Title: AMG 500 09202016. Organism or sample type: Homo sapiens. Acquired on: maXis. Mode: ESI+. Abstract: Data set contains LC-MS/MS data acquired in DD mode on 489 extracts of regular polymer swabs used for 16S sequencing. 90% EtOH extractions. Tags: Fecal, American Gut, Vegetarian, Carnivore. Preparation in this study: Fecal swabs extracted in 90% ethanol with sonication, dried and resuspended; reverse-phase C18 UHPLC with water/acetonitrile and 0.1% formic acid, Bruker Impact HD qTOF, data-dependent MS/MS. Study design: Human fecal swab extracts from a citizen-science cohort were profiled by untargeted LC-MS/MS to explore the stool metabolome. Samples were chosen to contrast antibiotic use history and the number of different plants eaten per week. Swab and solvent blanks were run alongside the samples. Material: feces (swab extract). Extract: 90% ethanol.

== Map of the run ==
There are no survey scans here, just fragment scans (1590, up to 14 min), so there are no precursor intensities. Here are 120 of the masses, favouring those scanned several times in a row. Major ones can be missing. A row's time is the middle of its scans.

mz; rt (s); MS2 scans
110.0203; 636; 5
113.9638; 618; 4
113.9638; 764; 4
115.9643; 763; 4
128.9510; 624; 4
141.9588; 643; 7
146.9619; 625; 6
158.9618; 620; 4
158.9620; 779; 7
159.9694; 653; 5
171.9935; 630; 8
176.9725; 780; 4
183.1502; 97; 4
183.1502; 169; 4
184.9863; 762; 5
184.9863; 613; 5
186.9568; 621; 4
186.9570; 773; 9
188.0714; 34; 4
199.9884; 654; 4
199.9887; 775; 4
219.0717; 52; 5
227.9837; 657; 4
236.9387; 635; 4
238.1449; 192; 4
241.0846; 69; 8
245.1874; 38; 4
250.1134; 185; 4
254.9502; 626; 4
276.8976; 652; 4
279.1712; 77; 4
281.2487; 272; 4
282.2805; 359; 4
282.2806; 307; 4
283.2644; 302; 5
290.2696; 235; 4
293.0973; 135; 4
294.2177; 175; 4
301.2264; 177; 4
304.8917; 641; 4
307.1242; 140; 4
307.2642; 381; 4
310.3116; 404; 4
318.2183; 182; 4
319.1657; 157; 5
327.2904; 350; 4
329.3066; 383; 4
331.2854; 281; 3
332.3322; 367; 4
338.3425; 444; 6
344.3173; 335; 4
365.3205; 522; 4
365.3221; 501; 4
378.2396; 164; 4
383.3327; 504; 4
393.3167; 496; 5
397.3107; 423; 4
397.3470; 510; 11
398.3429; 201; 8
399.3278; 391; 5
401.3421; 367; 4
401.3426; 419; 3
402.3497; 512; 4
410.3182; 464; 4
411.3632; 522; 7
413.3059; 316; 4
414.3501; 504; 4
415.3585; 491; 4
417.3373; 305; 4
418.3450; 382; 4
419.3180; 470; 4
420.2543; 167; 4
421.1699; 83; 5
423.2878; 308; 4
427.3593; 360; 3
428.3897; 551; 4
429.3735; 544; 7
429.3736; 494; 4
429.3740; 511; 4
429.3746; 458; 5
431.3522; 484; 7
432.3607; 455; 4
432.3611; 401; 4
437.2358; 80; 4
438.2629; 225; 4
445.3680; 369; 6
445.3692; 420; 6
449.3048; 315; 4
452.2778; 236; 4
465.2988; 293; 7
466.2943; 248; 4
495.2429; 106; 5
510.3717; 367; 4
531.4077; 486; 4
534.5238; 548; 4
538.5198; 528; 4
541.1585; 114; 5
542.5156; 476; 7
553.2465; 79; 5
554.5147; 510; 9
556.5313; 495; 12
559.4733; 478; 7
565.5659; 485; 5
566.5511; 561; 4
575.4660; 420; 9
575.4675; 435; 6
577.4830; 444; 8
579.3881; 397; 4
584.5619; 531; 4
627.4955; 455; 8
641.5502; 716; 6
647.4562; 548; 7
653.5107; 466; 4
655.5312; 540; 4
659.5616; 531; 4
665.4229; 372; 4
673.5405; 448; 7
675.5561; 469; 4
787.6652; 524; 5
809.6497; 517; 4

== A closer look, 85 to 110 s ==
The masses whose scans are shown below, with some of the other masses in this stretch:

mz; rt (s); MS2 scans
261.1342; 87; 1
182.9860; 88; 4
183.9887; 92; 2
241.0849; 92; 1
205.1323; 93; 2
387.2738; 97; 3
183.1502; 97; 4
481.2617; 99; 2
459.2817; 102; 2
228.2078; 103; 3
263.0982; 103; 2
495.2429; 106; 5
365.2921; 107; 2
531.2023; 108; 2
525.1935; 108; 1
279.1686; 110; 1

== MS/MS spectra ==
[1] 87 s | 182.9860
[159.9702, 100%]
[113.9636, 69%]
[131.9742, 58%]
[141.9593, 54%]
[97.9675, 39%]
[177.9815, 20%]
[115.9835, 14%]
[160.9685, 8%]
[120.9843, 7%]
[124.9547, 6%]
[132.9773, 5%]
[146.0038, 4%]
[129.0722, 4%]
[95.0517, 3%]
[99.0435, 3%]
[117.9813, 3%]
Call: Likely inorganic or metal-containing ion.

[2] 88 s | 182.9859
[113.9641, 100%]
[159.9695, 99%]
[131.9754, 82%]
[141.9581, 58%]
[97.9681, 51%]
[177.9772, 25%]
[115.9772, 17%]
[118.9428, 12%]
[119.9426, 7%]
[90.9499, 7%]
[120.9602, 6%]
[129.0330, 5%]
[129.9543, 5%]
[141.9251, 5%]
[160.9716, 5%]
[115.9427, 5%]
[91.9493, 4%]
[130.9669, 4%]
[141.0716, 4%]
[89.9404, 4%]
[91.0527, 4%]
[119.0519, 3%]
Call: Likely inorganic or metal-containing ion.

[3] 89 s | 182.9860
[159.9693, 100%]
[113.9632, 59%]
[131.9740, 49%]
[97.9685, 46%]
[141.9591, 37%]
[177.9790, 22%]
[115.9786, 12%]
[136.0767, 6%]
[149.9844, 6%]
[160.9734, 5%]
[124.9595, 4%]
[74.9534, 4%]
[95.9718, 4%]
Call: Likely inorganic or metal-containing ion.

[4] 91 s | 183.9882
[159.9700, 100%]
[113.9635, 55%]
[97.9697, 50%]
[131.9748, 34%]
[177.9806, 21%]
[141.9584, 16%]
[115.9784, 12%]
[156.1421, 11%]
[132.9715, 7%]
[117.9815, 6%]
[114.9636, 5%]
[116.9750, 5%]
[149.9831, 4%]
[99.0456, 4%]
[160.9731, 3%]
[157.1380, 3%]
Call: Likely inorganic or metal-containing ion.

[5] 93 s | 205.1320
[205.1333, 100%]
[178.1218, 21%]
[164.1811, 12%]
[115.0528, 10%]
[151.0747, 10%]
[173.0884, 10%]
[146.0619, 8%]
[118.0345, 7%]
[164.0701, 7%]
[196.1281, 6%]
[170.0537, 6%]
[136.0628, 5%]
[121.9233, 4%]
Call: Composition C10H18N2NaO+; not identified further. This scan alone may not settle the call.

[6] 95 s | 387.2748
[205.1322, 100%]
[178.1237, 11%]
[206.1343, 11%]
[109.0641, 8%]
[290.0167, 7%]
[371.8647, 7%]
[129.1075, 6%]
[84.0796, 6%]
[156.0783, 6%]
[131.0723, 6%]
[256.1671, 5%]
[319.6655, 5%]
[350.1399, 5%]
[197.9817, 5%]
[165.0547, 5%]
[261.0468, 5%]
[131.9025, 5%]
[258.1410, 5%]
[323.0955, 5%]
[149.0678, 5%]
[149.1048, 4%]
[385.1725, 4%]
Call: Composition C20H36N4NaO2+; not identified further. This scan alone may not settle the call.
Fragment ions: m/z 178.1237 C11H16NO+; m/z 205.1322 C10H18N2NaO+; m/z 256.1671 C15H23NNaO+

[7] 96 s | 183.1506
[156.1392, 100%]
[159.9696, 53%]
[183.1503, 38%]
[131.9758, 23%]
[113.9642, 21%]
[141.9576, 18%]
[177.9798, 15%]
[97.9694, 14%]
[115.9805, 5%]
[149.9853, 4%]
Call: Likely formula C10H18N2O ([M+H]+, ion C10H19N2O+). Some main peaks are unassigned, so the spectrum may be mixed.

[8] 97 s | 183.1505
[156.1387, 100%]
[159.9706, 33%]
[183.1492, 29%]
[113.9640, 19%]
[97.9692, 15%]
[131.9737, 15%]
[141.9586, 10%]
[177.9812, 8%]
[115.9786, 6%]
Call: Likely formula C10H18N2O ([M+H]+, ion C10H19N2O+).
Fragment ions: m/z 156.1387 C9H18NO+; m/z 183.1492 precursor

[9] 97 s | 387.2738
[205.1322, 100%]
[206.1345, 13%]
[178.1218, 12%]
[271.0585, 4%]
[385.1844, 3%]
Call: Appears at about the same time as scan 7, and together they fit one molecule, C10H18N2O, as [M+H]+ there and [2M+Na]+ here. So this ion is probably C20H36N4NaO2+.
Fragment ions: m/z 205.1322 C10H18N2NaO+

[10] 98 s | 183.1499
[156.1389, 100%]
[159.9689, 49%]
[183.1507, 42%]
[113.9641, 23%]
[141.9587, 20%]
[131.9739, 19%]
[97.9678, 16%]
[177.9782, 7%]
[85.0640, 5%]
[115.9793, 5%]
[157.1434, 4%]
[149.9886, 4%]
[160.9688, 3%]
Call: Likely formula C10H18N2O ([M+H]+, ion C10H19N2O+).

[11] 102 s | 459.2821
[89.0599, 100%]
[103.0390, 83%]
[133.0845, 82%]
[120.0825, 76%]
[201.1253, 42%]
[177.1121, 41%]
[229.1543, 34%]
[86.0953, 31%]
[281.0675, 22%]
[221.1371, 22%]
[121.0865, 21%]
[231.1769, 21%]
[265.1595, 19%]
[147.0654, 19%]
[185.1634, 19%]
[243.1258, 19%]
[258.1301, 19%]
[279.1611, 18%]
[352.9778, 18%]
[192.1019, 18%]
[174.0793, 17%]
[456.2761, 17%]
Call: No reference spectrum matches. No confident formula. By mass alone: 103.0390 C4H7O3+, 89.0599 C4H9O2+. Commonly read as 89.0599 (polyethylene glycol unit), though other structures fit.

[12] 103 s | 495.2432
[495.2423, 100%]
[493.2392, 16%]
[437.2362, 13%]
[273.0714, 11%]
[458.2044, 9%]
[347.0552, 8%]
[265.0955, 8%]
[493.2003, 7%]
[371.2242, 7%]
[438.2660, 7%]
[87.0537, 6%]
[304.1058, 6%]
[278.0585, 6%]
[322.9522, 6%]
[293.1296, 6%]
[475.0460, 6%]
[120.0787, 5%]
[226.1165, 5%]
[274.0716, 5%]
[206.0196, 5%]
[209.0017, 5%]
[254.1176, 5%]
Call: Ion formula probably C20H40NaO12+. This scan alone may not settle the call.

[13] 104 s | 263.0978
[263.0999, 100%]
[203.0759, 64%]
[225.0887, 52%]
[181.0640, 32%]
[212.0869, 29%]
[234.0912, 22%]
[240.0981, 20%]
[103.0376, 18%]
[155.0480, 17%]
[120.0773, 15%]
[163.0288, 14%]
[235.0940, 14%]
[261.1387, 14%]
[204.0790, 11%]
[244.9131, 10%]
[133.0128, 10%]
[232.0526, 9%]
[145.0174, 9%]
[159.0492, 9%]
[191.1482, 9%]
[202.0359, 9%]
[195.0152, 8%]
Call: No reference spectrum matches. No confident formula. Mass differences fit C2H4O2 to 203.0759.

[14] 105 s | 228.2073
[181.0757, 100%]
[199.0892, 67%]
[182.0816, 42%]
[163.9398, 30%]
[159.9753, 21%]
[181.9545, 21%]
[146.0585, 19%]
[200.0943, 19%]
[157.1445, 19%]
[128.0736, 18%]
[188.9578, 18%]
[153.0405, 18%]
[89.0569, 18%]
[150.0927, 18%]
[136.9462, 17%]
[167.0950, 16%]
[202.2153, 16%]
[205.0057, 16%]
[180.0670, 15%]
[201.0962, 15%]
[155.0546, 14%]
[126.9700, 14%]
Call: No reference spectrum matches. No confident formula. By mass alone: 157.1445 C7H17N4+.

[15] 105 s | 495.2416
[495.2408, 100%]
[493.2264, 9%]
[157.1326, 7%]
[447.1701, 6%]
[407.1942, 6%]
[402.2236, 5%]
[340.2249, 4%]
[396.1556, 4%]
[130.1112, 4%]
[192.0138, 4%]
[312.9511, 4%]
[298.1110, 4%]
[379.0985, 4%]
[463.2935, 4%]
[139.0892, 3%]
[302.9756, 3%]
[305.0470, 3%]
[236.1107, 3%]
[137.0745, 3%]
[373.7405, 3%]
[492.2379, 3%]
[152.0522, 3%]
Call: Ion formula probably C20H40NaO12+. This scan alone may not settle the call.

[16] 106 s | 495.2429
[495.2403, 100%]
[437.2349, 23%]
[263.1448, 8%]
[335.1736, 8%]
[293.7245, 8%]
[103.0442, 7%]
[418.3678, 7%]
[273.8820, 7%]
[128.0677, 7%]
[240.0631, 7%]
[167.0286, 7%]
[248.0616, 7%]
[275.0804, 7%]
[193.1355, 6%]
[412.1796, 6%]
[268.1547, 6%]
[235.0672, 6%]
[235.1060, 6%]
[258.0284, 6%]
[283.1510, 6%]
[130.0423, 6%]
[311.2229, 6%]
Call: Ion formula probably C20H40NaO12+. This scan alone may not settle the call.

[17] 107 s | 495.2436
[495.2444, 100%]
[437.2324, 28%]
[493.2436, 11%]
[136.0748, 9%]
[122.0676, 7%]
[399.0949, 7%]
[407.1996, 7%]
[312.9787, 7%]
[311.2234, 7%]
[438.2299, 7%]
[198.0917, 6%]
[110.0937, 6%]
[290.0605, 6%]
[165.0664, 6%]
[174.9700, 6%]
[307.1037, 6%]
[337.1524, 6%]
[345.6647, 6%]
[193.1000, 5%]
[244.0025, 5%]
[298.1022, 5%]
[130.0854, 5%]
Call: Ion formula probably C20H40NaO12+. This scan alone may not settle the call.

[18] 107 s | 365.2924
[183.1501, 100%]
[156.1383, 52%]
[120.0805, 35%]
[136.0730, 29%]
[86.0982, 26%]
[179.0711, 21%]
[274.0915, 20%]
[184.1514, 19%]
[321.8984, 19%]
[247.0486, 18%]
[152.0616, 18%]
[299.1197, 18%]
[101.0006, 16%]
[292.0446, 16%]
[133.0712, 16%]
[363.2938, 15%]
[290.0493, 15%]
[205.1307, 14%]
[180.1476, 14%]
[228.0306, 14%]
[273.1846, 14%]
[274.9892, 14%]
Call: Ion formula probably C20H37N4O2+. This scan alone may not settle the call. Some main peaks are unassigned, so the spectrum may be mixed.

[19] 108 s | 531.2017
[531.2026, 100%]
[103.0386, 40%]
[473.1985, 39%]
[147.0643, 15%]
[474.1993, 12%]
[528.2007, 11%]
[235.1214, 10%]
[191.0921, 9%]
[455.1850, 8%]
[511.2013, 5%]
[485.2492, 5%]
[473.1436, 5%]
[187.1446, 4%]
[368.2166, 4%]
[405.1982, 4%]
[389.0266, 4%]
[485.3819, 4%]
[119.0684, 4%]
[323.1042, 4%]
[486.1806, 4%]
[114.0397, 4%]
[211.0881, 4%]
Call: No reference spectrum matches. No confident formula. Mass differences fit CH3NO to 486.1806. By mass alone: 103.0386 C4H7O3+.

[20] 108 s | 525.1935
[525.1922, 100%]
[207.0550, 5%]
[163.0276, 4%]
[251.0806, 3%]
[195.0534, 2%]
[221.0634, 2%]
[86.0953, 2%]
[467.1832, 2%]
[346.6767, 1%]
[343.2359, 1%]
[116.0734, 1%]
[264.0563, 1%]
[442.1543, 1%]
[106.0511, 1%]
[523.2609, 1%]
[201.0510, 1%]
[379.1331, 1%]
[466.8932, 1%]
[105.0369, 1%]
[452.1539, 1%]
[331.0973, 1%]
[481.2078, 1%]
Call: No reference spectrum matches. No confident formula. Mass differences fit C6H10O4 to 379.1331. By mass alone: 106.0511 C3H8NO3+.

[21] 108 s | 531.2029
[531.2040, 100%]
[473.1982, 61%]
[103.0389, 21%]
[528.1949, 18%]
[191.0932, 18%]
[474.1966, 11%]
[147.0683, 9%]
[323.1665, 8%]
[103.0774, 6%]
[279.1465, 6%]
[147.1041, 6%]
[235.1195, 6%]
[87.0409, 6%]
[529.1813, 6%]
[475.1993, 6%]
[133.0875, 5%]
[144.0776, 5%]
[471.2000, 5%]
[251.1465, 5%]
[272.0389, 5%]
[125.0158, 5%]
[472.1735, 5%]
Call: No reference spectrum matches. No confident formula. By mass alone: 103.0389 C4H7O3+.

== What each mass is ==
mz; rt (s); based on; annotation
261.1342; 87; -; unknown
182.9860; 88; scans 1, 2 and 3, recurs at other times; probably an inorganic or metal-containing ion (perhaps background, or a peak's tail)
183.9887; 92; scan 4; probably an inorganic or metal-containing ion
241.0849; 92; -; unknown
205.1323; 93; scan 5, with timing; probably [M+Na]+ of the molecule that gives 183.1502 (C10H18N2O)
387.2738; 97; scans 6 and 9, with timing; probably [2M+Na]+ of the molecule that gives 183.1502 (C10H18N2O)
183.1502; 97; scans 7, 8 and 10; probably C10H18N2O [M+H]+ (the spectrum may be mixed)
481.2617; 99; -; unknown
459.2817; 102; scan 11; unknown
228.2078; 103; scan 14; unknown
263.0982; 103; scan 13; unknown
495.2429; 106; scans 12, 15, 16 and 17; tentatively C20H40NaO12+
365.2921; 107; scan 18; tentatively C20H37N4O2+ (the spectrum may be mixed)
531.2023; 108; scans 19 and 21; unknown
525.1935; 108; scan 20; unknown
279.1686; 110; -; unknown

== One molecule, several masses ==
- At 97 s, 3 masses probably come from one molecule, C10H18N2O: 183.1502 [M+H]+, 205.1323 [M+Na]+ and 387.2738 [2M+Na]+.